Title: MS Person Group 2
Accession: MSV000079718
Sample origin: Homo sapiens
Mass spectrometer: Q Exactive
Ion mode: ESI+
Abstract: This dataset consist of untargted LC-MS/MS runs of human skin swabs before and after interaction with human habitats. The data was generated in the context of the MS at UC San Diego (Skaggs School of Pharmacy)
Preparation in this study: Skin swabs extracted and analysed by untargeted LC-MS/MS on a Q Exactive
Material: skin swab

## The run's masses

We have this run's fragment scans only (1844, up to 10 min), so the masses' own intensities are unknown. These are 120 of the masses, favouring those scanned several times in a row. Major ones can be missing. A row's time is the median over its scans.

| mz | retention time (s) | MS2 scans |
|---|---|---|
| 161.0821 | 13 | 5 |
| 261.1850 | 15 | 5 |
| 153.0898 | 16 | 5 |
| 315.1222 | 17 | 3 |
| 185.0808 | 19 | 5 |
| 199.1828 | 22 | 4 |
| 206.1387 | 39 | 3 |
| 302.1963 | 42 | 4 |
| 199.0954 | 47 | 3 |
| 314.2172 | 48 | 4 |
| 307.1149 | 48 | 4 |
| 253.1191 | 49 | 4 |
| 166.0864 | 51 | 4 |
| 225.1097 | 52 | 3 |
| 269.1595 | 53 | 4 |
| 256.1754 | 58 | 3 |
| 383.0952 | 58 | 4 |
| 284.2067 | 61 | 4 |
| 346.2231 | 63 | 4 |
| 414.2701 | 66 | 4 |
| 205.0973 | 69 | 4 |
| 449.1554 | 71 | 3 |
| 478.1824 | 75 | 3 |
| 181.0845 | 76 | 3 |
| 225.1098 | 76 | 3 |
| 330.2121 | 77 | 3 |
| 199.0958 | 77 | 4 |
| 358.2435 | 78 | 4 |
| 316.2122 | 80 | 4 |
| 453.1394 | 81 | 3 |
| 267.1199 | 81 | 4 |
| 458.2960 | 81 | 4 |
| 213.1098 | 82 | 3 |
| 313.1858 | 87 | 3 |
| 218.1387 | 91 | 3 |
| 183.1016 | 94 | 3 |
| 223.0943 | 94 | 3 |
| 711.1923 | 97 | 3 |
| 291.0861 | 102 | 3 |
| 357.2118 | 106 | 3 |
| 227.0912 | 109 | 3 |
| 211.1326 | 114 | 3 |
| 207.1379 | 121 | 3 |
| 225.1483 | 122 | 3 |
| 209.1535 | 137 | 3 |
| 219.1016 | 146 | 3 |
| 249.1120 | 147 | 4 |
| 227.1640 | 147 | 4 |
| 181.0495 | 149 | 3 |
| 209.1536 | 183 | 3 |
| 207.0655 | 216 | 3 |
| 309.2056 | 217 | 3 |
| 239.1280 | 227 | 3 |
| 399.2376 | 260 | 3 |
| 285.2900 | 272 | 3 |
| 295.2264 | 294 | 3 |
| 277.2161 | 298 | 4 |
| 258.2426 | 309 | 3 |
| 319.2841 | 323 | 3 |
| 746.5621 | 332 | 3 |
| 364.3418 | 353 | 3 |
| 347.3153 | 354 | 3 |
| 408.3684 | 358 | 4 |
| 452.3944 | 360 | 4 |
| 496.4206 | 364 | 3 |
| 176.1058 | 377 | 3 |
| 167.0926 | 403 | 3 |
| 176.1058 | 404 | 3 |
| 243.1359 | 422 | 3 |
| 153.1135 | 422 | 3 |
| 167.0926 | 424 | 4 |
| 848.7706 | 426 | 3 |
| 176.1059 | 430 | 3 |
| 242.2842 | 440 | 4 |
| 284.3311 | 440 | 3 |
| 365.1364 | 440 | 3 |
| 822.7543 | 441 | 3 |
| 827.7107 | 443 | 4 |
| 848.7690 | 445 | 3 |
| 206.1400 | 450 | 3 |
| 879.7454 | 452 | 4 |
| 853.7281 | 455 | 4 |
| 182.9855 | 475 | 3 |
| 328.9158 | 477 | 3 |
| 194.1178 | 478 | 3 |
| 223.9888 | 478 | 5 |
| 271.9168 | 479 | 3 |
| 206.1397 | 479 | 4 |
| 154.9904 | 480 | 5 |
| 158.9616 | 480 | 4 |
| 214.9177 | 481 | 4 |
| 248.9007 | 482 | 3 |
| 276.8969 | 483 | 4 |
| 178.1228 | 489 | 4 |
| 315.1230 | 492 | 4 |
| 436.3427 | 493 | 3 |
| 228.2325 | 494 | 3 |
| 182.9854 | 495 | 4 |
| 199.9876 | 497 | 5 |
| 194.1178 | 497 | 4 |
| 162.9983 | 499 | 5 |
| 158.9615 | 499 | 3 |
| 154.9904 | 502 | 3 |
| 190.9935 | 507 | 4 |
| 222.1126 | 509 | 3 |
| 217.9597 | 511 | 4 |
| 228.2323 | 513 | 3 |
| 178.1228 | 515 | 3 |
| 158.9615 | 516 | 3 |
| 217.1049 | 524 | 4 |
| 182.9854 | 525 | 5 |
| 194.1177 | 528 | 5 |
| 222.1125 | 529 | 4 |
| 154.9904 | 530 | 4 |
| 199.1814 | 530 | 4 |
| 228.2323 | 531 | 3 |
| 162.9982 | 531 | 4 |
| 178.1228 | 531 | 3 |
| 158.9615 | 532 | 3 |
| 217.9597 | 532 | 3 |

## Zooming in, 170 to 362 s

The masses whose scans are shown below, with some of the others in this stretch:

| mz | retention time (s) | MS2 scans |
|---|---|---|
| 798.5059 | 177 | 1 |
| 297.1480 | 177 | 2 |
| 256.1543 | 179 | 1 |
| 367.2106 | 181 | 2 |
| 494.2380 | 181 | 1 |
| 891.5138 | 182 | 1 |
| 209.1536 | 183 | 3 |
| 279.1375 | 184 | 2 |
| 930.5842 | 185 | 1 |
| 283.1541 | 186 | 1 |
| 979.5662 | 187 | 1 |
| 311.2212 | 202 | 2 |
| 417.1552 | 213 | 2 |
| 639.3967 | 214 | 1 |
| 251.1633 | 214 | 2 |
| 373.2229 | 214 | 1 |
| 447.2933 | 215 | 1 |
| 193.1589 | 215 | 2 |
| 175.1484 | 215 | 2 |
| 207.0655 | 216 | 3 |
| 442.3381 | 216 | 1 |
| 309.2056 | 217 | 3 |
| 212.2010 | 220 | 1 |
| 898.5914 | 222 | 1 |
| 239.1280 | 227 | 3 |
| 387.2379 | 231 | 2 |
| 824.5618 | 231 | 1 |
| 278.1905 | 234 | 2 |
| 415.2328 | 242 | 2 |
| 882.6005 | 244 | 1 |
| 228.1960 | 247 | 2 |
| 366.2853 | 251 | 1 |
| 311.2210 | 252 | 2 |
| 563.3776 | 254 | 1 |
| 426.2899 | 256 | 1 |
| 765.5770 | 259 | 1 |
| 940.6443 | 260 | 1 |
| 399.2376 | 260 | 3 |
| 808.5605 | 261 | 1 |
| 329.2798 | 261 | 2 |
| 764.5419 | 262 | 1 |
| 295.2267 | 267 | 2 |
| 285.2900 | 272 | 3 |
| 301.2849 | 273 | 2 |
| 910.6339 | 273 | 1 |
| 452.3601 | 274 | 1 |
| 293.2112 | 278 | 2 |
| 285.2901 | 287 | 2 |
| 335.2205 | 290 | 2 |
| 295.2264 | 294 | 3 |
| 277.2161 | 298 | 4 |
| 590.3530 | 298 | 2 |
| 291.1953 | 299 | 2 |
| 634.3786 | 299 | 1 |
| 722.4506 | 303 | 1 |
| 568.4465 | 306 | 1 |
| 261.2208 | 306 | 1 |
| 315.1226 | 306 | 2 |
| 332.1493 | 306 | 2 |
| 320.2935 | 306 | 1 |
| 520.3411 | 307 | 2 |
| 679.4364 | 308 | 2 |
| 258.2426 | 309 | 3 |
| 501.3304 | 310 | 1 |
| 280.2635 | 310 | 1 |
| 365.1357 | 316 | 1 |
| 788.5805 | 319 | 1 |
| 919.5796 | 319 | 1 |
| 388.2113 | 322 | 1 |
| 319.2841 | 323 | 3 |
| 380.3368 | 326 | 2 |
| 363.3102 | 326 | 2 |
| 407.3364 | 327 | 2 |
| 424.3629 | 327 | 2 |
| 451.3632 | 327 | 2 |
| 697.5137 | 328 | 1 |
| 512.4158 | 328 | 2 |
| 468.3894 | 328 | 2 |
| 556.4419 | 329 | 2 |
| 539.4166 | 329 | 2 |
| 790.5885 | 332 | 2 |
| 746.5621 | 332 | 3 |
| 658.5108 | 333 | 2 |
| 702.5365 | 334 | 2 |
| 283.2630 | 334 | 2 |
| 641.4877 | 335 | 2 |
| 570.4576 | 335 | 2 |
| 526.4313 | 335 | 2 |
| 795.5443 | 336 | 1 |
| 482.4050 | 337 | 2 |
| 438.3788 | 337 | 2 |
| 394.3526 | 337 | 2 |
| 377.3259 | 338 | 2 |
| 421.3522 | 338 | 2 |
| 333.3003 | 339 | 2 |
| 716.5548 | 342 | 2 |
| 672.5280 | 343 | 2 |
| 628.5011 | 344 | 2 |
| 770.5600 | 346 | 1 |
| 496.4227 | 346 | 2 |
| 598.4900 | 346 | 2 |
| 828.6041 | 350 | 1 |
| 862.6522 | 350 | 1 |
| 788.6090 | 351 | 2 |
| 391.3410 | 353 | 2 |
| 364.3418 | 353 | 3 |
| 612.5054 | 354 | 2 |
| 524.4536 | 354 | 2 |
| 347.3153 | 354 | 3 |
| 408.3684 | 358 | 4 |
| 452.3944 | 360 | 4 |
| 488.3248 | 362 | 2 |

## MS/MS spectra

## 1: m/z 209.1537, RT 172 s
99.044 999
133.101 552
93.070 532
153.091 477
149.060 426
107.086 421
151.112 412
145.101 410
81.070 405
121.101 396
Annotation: Composition C13H21O2+; not identified further.
Peak assignments: 81.070 C6H9+; 93.070 C7H9+; 99.044 C5H7O2+; 107.086 C8H11+; 121.101 C9H13+; 145.101 C11H13+; 151.112 C10H15O+; 153.091 C9H13O2+

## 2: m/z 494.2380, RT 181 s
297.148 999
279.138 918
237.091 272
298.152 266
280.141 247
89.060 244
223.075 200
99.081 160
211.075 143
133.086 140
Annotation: C25H36NO9+; most likely C25H32O9 as [M+NH4]+. No structure assigned.
Peak assignments: 89.060 C4H9O2+; 99.081 C6H11O+; 211.075 C14H11O2+; 223.075 C15H11O2+; 237.091 C16H13O2+; 297.148 C19H21O3+

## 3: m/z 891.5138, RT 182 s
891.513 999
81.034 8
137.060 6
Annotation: C39H80NaO20+; most likely C39H80O20 as [M+Na]+. No structure assigned. Likely class: Organooxygen compounds. This ion alone may not settle the call.
Peak assignments: 81.034 C5H5O+; 137.060 C8H9O2+; 891.513 C39H80NaO20+ precursor

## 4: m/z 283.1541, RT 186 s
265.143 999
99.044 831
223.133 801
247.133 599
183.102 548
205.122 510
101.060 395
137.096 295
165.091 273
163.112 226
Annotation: Composition C15H23O5+; not identified further.
Peak assignments: 99.044 C5H7O2+; 101.060 C5H9O2+; 137.096 C9H13O+; 163.112 C11H15O+; 165.091 C10H13O2+; 183.102 C10H15O3+; 205.122 C13H17O2+; 223.133 C13H19O3+; 247.133 C15H19O3+; 265.143 C15H21O4+

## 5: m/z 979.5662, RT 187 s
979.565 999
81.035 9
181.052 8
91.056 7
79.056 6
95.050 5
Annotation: Tentative composition C43H88NaO22+. This ion alone may not settle the call.

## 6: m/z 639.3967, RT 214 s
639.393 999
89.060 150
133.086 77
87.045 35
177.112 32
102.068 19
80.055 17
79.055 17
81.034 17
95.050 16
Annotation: Small ions: 95.050 C6H7O+, 89.060 C4H9O2+, 87.045 C4H7O2+, 81.034 C5H5O+, 79.055 C6H7+. Possible markers: 89.060 (polyethylene glycol unit). Formula candidates: C31H59O13+ 0.20. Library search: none.

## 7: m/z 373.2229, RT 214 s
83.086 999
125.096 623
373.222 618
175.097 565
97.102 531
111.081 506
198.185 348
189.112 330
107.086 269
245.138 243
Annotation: Tentative composition C19H33O7+.
Peak assignments: 83.086 C6H11+; 97.102 C7H13+; 107.086 C8H11+; 111.081 C7H11O+; 125.096 C8H13O+; 175.097 C8H15O4+; 189.112 C9H17O4+; 245.138 C12H21O5+; 373.222 C19H33O7+ precursor

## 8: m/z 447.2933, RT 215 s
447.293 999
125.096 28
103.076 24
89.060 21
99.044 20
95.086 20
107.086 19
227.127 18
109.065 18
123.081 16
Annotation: Likely PPG (7), CC(O)COC(C)COC(C)COC(C)COC(C)COC(C)COC(C)CO or a close isomer (C21H44O8, [M+Na]+). Likely class: Organooxygen compounds. This ion alone may not settle the call.
Peak assignments: 89.060 C4H9O2+; 95.086 C7H11+; 99.044 C5H7O2+; 103.076 C5H11O2+; 107.086 C8H11+; 109.065 C7H9O+; 123.081 C8H11O+; 125.096 C8H13O+; 447.293 C21H44NaO8+ precursor

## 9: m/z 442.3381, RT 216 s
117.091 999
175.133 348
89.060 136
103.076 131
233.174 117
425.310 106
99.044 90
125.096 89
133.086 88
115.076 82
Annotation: Elutes with scan 8, and the two masses fit one molecule, C21H44O8, as [M+Na]+ there and [M+NH4]+ here. Likely PPG (7), CC(O)COC(C)COC(C)COC(C)COC(C)COC(C)COC(C)CO or a close isomer (C21H44O8, [M+NH4]+). Likely class: Organooxygen compounds.
Peak assignments: 89.060 C4H9O2+; 99.044 C5H7O2+; 103.076 C5H11O2+; 115.076 C6H11O2+; 117.091 C6H13O2+; 125.096 C8H13O+; 175.133 C9H19O3+; 233.174 C12H25O4+; 425.310 C21H45O8+
Ranked candidates for C21H44O8 [M+NH4]+: PPG (7), CC(O)COC(C)COC(C)COC(C)COC(C)COC(C)COC(C)CO, p=44%; OCCCOCCCOCCCOCCCOCCCOCCCOCCCO, p=10%; CC(O)COCC(C)OCC(C)OCC(C)OCC(C)OCC(C)OCC(C)O, p=7%; none of these, p=39%

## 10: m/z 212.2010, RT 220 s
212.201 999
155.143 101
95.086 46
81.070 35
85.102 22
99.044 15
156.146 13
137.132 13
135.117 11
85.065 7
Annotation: Composition C13H26NO+; not identified further.
Peak assignments: 81.070 C6H9+; 85.065 C5H9O+; 85.102 C6H13+; 95.086 C7H11+; 135.117 C10H15+; 137.132 C10H17+; 155.143 C10H19O+; 212.201 C13H26NO+ precursor

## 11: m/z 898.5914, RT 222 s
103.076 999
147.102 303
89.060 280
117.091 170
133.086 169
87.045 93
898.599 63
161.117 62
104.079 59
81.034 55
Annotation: Small ions: 161.117 C8H17O3+, 147.102 C7H15O3+, 117.091 C6H13O2+, 103.076 C5H11O2+, 89.060 C4H9O2+, 87.045 C4H7O2+, 81.034 C5H5O+. Possible markers: 89.060 (polyethylene glycol unit). No confident formula. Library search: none.

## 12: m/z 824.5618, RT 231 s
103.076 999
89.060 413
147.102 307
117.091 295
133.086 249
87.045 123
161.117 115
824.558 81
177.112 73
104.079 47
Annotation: Small ions: 147.102 C7H15O3+, 117.091 C6H13O2+, 103.076 C5H11O2+, 89.060 C4H9O2+, 87.045 C4H7O2+. Possible markers: 89.060 (polyethylene glycol unit). No confident formula. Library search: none.

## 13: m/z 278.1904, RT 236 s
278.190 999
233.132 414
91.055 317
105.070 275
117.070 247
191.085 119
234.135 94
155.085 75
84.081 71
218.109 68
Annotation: Composition C20H24N+; not identified further. Likely class: Dibenzocycloheptenes.
Peak assignments: 84.081 C5H10N+; 91.055 C7H7+; 105.070 C8H9+; 117.070 C9H9+; 155.085 C12H11+; 191.085 C15H11+; 218.109 C17H14+•; 233.132 C18H17+; 278.190 C20H24N+ precursor

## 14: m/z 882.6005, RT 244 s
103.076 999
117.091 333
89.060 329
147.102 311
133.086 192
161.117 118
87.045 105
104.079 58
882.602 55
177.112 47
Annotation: Small ions: 161.117 C8H17O3+, 147.102 C7H15O3+, 117.091 C6H13O2+, 103.076 C5H11O2+, 89.060 C4H9O2+, 87.045 C4H7O2+. Possible markers: 89.060 (polyethylene glycol unit). No confident formula. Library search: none.

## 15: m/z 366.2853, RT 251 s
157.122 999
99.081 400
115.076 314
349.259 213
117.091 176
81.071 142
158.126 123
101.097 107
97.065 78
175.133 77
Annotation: C18H40NO6+; most likely C18H36O6 as [M+NH4]+. No structure assigned.
Peak assignments: 81.071 C6H9+; 97.065 C6H9O+; 99.081 C6H11O+; 101.097 C6H13O+; 115.076 C6H11O2+; 117.091 C6H13O2+; 157.122 C9H17O2+; 175.133 C9H19O3+; 349.259 C18H37O6+
Ranked candidates for C18H36O6 [M+NH4]+: CC1COC(C)COC(C)COC(C)COC(C)COC(C)CO1, p=7%; 1,5,9,13,17,21-hexaoxacyclotetracosane, C1COCCCOCCCOCCCOCCCOCCCOC1, p=4%; C=CCOCC(C)OCC(C)OCC(C)OCC(C)OCC(C)O, p=4%; none of these, p=85%

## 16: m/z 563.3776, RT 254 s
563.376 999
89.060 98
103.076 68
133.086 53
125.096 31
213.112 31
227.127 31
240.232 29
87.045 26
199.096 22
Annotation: Tentatively PPG (9), CC(O)COC(C)COC(C)COC(C)COC(C)COC(C)COC(C)COC(C)COC(C)CO (C27H56O10, [M+Na]+). This ion alone may not settle the call.
Peak assignments: 87.045 C4H7O2+; 89.060 C4H9O2+; 103.076 C5H11O2+; 125.096 C8H13O+; 199.096 C10H15O4+; 213.112 C11H17O4+; 227.127 C12H19O4+; 563.376 C27H56NaO10+ precursor

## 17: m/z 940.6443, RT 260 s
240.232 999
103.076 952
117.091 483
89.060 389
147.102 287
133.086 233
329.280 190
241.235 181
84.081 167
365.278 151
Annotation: Small ions: 147.102 C7H15O3+, 117.091 C6H13O2+, 103.076 C5H11O2+, 89.060 C4H9O2+, 84.081 C5H10N+. Possible markers: 89.060 (polyethylene glycol unit), 84.081 (lysine or pipecolate immonium). No confident formula. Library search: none.

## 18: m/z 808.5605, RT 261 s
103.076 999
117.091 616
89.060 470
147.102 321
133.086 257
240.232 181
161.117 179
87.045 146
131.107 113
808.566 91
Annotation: Small ions: 161.117 C8H17O3+, 147.102 C7H15O3+, 131.107 C7H15O2+, 117.091 C6H13O2+, 103.076 C5H11O2+, 89.060 C4H9O2+, 87.045 C4H7O2+. Possible markers: 89.060 (polyethylene glycol unit). No confident formula. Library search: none.

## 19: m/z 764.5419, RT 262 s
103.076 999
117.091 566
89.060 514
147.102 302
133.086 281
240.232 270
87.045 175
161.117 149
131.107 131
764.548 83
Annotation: Small ions: 161.117 C8H17O3+, 147.102 C7H15O3+, 131.107 C7H15O2+, 117.091 C6H13O2+, 103.076 C5H11O2+, 89.060 C4H9O2+, 87.045 C4H7O2+. Possible markers: 89.060 (polyethylene glycol unit). No confident formula. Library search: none.

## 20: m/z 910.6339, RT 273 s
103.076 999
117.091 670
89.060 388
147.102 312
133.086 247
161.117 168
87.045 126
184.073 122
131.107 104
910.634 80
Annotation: Small ions: 147.102 C7H15O3+, 131.107 C7H15O2+, 117.091 C6H13O2+, 103.076 C5H11O2+, 89.060 C4H9O2+, 87.045 C4H7O2+. Possible markers: 89.060 (polyethylene glycol unit). No confident formula. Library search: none.

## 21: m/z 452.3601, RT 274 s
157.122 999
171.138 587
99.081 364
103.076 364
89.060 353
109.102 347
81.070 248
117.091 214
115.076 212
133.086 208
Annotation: Small ions: 157.122 C9H17O2+, 117.091 C6H13O2+, 115.076 C6H11O2+, 109.102 C8H13+, 103.076 C5H11O2+, 99.081 C6H11O+, 89.060 C4H9O2+, 81.070 C6H9+. Possible markers: 89.060 (polyethylene glycol unit). No confident formula. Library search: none.

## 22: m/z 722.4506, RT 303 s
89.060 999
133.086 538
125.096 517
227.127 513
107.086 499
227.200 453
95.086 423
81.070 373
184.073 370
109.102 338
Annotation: Small ions: 125.096 C8H13O+, 109.102 C8H13+, 107.086 C8H11+, 95.086 C7H11+, 89.060 C4H9O2+, 81.070 C6H9+. Possible markers: 89.060 (polyethylene glycol unit). No confident formula. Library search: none.

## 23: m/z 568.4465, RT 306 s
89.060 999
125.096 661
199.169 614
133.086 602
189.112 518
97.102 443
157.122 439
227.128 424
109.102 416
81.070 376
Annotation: Small ions: 157.122 C9H17O2+, 125.096 C8H13O+, 109.102 C8H13+, 97.102 C7H13+, 89.060 C4H9O2+, 81.070 C6H9+. Possible markers: 89.060 (polyethylene glycol unit). No confident formula. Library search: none.

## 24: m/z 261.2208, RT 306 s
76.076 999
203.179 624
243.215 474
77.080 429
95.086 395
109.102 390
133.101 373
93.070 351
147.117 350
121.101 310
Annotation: C18H29O+; most likely C18H28O as [M+H]+. No structure assigned.
Peak assignments: 93.070 C7H9+; 95.086 C7H11+; 109.102 C8H13+; 121.101 C9H13+; 147.117 C11H15+; 203.179 C15H23+

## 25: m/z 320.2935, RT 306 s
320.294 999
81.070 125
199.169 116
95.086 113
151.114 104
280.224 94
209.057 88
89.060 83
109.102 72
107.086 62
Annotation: Small ions: 109.102 C8H13+, 107.086 C8H11+, 95.086 C7H11+, 89.060 C4H9O2+, 81.070 C6H9+. Possible markers: 89.060 (polyethylene glycol unit). No confident formula. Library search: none.

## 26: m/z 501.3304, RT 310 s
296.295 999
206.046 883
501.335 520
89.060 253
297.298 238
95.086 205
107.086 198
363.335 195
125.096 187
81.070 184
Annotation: Small ions: 125.096 C8H13O+, 107.086 C8H11+, 95.086 C7H11+, 89.060 C4H9O2+, 81.070 C6H9+. Possible markers: 89.060 (polyethylene glycol unit). No confident formula. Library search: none.

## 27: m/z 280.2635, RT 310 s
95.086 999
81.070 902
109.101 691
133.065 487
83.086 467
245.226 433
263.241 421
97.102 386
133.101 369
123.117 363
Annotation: Likely the lipid FA 18:2 amide (C18H33NO, [M+H]+).
Peak assignments: 81.070 C6H9+; 83.086 C6H11+; 95.086 C7H11+; 97.102 C7H13+; 109.101 C8H13+; 123.117 C9H15+; 245.226 C18H29+

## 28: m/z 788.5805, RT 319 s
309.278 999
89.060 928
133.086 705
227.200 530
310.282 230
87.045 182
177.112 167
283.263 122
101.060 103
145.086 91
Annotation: Small ions: 145.086 C7H13O3+, 101.060 C5H9O2+, 89.060 C4H9O2+, 87.045 C4H7O2+. Possible markers: 89.060 (polyethylene glycol unit). No confident formula. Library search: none.

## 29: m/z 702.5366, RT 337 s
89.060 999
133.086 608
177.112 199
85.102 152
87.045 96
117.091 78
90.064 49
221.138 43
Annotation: C35H76NO12+; most likely C35H72O12 as [M+NH4]+. No structure assigned. Likely class: Organooxygen compounds.
Peak assignments: 85.102 C6H13+; 87.045 C4H7O2+; 89.060 C4H9O2+; 117.091 C6H13O2+; 177.112 C8H17O4+; 221.138 C10H21O5+

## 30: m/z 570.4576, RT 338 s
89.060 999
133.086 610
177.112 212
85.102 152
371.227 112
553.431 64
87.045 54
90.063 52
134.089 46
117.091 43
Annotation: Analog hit: Polidocanol | CCCCCCCCCCCCOCCOCCOCCOCCOCCOCCOCCOCCOCCO | [M+NH4]+ | delta -30.0106 | -CH2O. Ion C29H64NO9+, neutral C29H60O9. Treat the relationship as a lead only.
Peak assignments: 85.102 C6H13+; 87.045 C4H7O2+; 89.060 C4H9O2+; 117.091 C6H13O2+; 177.112 C8H17O4+; 371.227 C16H35O9+; 553.431 C29H61O9+

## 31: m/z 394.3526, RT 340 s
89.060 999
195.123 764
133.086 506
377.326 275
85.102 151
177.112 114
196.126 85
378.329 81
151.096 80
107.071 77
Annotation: C21H48NO5+; most likely C21H44O5 as [M+NH4]+. No structure assigned. Likely class: Organooxygen compounds.
Peak assignments: 85.102 C6H13+; 107.071 C4H11O3+; 151.096 C6H15O4+; 195.123 C8H19O5+; 377.326 C21H45O5+

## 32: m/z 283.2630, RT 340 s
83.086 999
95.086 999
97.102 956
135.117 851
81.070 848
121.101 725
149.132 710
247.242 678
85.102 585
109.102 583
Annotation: Composition C18H35O2+; not identified further.
Peak assignments: 81.070 C6H9+; 83.086 C6H11+; 85.102 C6H13+; 95.086 C7H11+; 97.102 C7H13+; 109.102 C8H13+; 121.101 C9H13+; 135.117 C10H15+; 149.132 C11H17+; 247.242 C18H31+

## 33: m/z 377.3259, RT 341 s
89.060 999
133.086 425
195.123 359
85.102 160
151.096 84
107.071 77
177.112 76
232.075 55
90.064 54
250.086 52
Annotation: Comes out with scan 31, and together they fit one molecule, C21H44O5, as [M+NH4]+ there and [M+H]+ here. The ion is then C21H45O5+.
Peak assignments: 85.102 C6H13+; 107.071 C4H11O3+; 151.096 C6H15O4+; 195.123 C8H19O5+
Ranked candidates for C21H44O5 [M+H]+: 2-[2-[2-(2-tridecoxyethoxy)ethoxy]ethoxy]ethanol, CCCCCCCCCCCCCOCCOCCOCCOCCO, p=43%; 2-[2-[2-[2-(11-methyldodecoxy)ethoxy]ethoxy]ethoxy]ethanol, CC(C)CCCCCCCCCCOCCOCCOCCOCCO, p=5%; none of these, p=52%

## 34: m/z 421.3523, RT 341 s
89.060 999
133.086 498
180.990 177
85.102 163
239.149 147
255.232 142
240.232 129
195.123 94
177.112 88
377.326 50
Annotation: C23H49O6+; most likely C23H48O6 as [M+H]+. No structure assigned. Likely class: Organooxygen compounds.
Peak assignments: 85.102 C6H13+; 195.123 C8H19O5+; 239.149 C10H23O6+; 377.326 C21H45O5+

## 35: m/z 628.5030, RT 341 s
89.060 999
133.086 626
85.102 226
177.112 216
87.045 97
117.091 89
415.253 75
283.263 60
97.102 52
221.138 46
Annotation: C32H70NO10+; most likely C32H66O10 as [M+NH4]+. No structure assigned. Likely class: Organooxygen compounds.
Peak assignments: 85.102 C6H13+; 87.045 C4H7O2+; 89.060 C4H9O2+; 97.102 C7H13+; 117.091 C6H13O2+; 177.112 C8H17O4+; 221.138 C10H21O5+; 283.263 C18H35O2+; 415.253 C18H39O10+
Ranked candidates for C32H66O10 [M+NH4]+: CCCCCCCCCCCCCCOCCOCCOCCOCCOCCOCCOCCOCCOCCO, p=50%; none of these, p=50%

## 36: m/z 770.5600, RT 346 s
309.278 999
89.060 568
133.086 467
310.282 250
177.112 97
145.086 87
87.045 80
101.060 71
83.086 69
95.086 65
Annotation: Tentative composition C39H80NO13+.
Peak assignments: 83.086 C6H11+; 87.045 C4H7O2+; 89.060 C4H9O2+; 95.086 C7H11+; 101.060 C5H9O2+; 145.086 C7H13O3+; 177.112 C8H17O4+; 309.278 C20H37O2+

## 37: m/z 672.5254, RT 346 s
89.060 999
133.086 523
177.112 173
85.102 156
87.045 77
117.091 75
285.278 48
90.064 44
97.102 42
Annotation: C34H74NO11+; most likely C34H70O11 as [M+NH4]+. No structure assigned. Likely class: Organooxygen compounds.
Peak assignments: 85.102 C6H13+; 87.045 C4H7O2+; 89.060 C4H9O2+; 97.102 C7H13+; 117.091 C6H13O2+; 177.112 C8H17O4+; 285.278 C18H37O2+
Ranked candidates for C34H70O11 [M+NH4]+: CCCCCCCCCCCCCCOCCOCCOCCOCCOCCOCCOCCOCCOCCOCCO, p=50%; none of these, p=50%

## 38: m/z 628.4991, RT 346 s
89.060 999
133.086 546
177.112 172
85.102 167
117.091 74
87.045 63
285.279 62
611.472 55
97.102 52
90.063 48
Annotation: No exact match. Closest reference: Polidocanol, CCCCCCCCCCCCOCCOCCOCCOCCOCCOCCOCCOCCOCCO ([M+NH4]+ 600.4681), shifted by +28.0313 (+C2H4). Ion C32H70NO10+, neutral C32H66O10. Suggests C2H4 more (chain two carbons longer, or two methyls). Treat the relationship as a lead only.
Peak assignments: 85.102 C6H13+; 87.045 C4H7O2+; 89.060 C4H9O2+; 97.102 C7H13+; 117.091 C6H13O2+; 177.112 C8H17O4+; 285.279 C18H37O2+; 611.472 C32H67O10+

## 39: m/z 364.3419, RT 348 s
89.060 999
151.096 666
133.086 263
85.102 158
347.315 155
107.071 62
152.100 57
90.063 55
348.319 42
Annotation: Tentatively 2-[2-(2-tetradecoxyethoxy)ethoxy]ethanol, CCCCCCCCCCCCCCOCCOCCOCCO or a related isomer (C20H42O4, [M+NH4]+). Likely class: Organooxygen compounds.
Peak assignments: 85.102 C6H13+; 107.071 C4H11O3+; 151.096 C6H15O4+; 347.315 C20H43O4+

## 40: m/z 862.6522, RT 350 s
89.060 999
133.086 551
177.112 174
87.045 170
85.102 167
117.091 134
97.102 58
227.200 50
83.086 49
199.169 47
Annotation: Small ions: 117.091 C6H13O2+, 97.102 C7H13+, 89.060 C4H9O2+, 87.045 C4H7O2+, 85.102 C6H13+. Possible markers: 89.060 (polyethylene glycol unit). No confident formula. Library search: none.

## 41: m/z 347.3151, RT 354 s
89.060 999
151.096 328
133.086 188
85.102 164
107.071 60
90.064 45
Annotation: Appears at about the same time as scan 39, and the two masses fit one molecule, C20H42O4, as [M+NH4]+ there and [M+H]+ here. That would make the ion C20H43O4+.
Peak assignments: 85.102 C6H13+; 107.071 C4H11O3+; 151.096 C6H15O4+

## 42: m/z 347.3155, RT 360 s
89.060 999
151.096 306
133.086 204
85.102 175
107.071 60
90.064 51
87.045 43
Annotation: Elutes with scan 39, and together they fit one molecule, C20H42O4, as [M+NH4]+ there and [M+H]+ here. That would make the ion C20H43O4+.
Peak assignments: 85.102 C6H13+; 87.045 C4H7O2+; 107.071 C4H11O3+; 151.096 C6H15O4+

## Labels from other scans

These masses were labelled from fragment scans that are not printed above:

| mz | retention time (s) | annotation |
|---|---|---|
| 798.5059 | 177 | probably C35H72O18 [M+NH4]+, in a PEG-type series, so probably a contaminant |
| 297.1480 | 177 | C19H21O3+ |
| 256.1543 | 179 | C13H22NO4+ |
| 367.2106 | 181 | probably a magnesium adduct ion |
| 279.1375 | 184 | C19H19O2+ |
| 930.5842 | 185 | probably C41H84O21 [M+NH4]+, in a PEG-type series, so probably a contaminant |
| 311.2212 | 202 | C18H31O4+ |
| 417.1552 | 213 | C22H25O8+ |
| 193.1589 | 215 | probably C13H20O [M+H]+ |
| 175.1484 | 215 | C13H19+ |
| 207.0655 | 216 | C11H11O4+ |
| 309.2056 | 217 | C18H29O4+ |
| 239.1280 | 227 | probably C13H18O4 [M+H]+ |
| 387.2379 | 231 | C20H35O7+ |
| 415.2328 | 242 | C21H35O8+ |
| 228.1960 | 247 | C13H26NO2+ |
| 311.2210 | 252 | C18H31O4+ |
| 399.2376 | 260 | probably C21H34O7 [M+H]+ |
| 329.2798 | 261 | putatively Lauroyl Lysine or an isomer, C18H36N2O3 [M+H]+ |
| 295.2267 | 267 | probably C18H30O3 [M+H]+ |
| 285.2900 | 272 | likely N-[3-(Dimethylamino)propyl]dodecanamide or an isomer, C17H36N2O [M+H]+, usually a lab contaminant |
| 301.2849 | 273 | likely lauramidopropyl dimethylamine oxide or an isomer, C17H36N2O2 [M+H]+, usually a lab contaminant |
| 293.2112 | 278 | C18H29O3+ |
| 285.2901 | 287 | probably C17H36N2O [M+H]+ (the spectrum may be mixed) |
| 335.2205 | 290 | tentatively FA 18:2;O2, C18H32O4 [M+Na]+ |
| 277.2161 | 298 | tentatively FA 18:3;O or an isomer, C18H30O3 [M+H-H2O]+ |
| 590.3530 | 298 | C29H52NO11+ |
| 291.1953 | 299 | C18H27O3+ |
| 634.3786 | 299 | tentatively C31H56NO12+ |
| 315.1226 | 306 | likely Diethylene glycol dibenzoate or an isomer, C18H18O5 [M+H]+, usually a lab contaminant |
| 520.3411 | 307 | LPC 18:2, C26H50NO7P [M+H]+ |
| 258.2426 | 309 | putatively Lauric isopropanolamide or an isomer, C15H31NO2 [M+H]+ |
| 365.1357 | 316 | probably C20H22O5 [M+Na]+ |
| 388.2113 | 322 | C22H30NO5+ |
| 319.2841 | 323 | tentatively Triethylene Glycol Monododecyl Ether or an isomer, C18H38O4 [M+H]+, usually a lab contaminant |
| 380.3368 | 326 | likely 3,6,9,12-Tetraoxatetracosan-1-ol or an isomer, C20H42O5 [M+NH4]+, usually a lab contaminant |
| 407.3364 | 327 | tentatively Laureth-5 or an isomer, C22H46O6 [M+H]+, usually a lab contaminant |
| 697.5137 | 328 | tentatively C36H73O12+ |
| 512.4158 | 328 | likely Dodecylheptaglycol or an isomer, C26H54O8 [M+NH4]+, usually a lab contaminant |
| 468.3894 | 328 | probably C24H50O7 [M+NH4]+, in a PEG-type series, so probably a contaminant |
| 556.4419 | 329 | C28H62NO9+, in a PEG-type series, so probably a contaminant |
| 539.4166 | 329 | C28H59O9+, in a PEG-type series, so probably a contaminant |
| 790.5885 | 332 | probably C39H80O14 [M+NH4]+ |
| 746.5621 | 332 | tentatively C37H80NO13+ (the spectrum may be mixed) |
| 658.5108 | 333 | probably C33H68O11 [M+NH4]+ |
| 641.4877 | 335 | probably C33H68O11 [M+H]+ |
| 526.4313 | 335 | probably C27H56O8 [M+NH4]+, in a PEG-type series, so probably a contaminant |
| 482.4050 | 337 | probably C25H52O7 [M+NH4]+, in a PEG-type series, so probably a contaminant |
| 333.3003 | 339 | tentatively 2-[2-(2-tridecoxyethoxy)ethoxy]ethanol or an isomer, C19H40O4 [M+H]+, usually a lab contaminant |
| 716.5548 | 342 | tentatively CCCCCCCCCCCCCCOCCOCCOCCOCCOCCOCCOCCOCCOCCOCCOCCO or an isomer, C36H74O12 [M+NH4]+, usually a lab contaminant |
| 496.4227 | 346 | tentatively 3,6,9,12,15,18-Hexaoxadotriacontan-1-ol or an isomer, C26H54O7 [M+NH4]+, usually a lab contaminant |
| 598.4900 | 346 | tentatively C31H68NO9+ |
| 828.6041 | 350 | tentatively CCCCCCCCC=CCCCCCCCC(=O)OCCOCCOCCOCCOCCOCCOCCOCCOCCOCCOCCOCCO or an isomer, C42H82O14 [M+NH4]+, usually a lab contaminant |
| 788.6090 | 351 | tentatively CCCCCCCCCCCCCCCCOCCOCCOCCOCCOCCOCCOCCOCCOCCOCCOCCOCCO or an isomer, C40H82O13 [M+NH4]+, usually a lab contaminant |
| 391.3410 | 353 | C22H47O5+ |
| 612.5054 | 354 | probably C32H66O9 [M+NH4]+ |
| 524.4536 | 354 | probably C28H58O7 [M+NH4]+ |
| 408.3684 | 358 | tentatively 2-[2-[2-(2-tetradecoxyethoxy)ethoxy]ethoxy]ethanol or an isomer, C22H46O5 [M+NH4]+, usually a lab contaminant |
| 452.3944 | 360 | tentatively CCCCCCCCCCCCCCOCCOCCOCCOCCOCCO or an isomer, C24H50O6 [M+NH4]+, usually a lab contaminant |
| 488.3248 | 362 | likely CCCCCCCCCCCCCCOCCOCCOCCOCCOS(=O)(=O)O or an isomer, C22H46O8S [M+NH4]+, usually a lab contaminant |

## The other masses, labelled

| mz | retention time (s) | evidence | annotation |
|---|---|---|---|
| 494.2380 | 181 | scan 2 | probably C25H32O9 [M+NH4]+ |
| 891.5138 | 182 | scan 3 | probably C39H80O20 [M+Na]+ |
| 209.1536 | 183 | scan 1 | C13H21O2+ |
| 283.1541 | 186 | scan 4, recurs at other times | C15H23O5+ (perhaps background, or a peak's tail) |
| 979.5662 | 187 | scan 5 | tentatively C43H88NaO22+ |
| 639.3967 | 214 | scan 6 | unlabelled |
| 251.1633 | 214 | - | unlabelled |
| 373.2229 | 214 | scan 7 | tentatively C19H33O7+ |
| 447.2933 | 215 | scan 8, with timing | probably [M+Na]+ of the molecule that gives 442.3381 (likely PPG (7) or an isomer), usually a lab contaminant |
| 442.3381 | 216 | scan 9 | likely PPG (7) or an isomer, C21H44O8 [M+NH4]+, usually a lab contaminant |
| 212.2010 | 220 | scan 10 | C13H26NO+ |
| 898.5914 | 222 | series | likely a PEG-type polymer or detergent, one of a series with steps of C2H4O |
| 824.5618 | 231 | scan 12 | unlabelled |
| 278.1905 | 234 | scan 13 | C20H24N+ |
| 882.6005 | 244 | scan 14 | unlabelled |
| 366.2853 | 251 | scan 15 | probably C18H36O6 [M+NH4]+ |
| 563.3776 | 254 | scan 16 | tentatively PPG (9), C27H56O10 [M+Na]+, usually a lab contaminant |
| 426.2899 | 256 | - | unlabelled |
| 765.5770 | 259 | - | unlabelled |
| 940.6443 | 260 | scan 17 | unlabelled |
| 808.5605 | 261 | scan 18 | unlabelled |
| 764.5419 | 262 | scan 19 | unlabelled |
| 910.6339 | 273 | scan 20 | unlabelled |
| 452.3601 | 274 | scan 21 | unlabelled |
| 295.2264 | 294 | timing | probably [M+H]+ of the molecule that gives 277.2161 (tentatively FA 18:3;O or an isomer) |
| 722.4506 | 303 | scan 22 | unlabelled |
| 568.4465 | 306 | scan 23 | unlabelled |
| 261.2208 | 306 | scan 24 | probably C18H28O [M+H]+ |
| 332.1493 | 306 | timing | probably [M+NH4]+ of the molecule that gives 315.1226 (likely Diethylene glycol dibenzoate or an isomer), usually a lab contaminant |
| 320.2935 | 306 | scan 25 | unlabelled |
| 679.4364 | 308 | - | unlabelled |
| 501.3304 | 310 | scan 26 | unlabelled |
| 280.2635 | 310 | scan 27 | likely FA 18:2 amide, C18H33NO [M+H]+ |
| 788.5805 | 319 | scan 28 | unlabelled |
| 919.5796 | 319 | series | likely a PEG-type polymer or detergent, one of a series with steps of C2H4O |
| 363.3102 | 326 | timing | probably [M+H]+ of the molecule that gives 380.3368 (likely 3,6,9,12-Tetraoxatetracosan-1-ol or an isomer), usually a lab contaminant |
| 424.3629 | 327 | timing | probably [M+NH4]+ of the molecule that gives 407.3364 (tentatively Laureth-5 or an isomer), usually a lab contaminant |
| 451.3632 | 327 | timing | probably [M+H]+ of the molecule that gives 468.3894 (C24H50O7), in a PEG-type series, so probably a contaminant |
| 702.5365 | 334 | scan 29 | probably C35H72O12 [M+NH4]+ |
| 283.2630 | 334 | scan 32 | C18H35O2+ |
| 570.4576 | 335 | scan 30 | probably C29H60O9 [M+NH4]+, in a PEG-type series, so probably a contaminant |
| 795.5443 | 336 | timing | probably [M+Na]+ of the molecule that gives 790.5885 (C39H80O14) |
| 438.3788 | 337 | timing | probably [M+NH4]+ of the molecule that gives 421.3522 (C23H48O6), in a PEG-type series, so probably a contaminant |
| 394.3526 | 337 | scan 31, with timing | probably [M+NH4]+ of the molecule that gives 377.3259 (C21H44O5), in a PEG-type series, so probably a contaminant |
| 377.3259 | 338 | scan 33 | probably C21H44O5 [M+H]+, in a PEG-type series, so probably a contaminant |
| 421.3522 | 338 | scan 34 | probably C23H48O6 [M+H]+, in a PEG-type series, so probably a contaminant |
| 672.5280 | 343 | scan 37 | probably C34H70O11 [M+NH4]+, in a PEG-type series, so probably a contaminant |
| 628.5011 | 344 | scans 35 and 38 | probably C32H66O10 [M+NH4]+, in a PEG-type series, so probably a contaminant |
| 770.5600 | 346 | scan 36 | tentatively C39H80NO13+ |
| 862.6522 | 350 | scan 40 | unlabelled |
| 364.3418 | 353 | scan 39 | tentatively 2-[2-(2-tetradecoxyethoxy)ethoxy]ethanol or an isomer, C20H42O4 [M+NH4]+, usually a lab contaminant |
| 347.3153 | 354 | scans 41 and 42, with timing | probably [M+H]+ of the molecule that gives 364.3418 (tentatively 2-[2-(2-tetradecoxyethoxy)ethoxy]ethanol or an isomer), usually a lab contaminant |

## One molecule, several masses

- At 216 s, 2 masses probably come from one molecule, likely PPG (7) or an isomer (C21H44O8), usually a lab contaminant: 442.3381 [M+NH4]+ and 447.2933 [M+Na]+.
- At 298 s, 2 masses probably come from one molecule, tentatively FA 18:3;O or an isomer (C18H30O3): 277.2161 [M+H-H2O]+ and 295.2264 [M+H]+.
- At 306 s, 2 masses probably come from one molecule, likely Diethylene glycol dibenzoate or an isomer (C18H18O5), usually a lab contaminant: 315.1226 [M+H]+ and 332.1493 [M+NH4]+.
- At 326 s, 2 masses probably come from one molecule, likely 3,6,9,12-Tetraoxatetracosan-1-ol or an isomer (C20H42O5), usually a lab contaminant: 380.3368 [M+NH4]+ and 363.3102 [M+H]+.
- At 327 s, 2 masses probably come from one molecule, tentatively Laureth-5 or an isomer (C22H46O6), usually a lab contaminant: 407.3364 [M+H]+ and 424.3629 [M+NH4]+.
- At 328 s, 2 masses probably come from one molecule, C24H50O7, in a PEG-type series, so probably a contaminant: 468.3894 [M+NH4]+ and 451.3632 [M+H]+.
- At 332 s, 2 masses probably come from one molecule, C39H80O14: 790.5885 [M+NH4]+ and 795.5443 [M+Na]+.
- At 338 s, 2 masses probably come from one molecule, C21H44O5, in a PEG-type series, so probably a contaminant: 377.3259 [M+H]+ and 394.3526 [M+NH4]+.
- At 338 s, 2 masses probably come from one molecule, C23H48O6, in a PEG-type series, so probably a contaminant: 421.3522 [M+H]+ and 438.3788 [M+NH4]+.
- At 353 s, 2 masses probably come from one molecule, tentatively 2-[2-(2-tetradecoxyethoxy)ethoxy]ethanol or an isomer (C20H42O4), usually a lab contaminant: 364.3418 [M+NH4]+ and 347.3153 [M+H]+.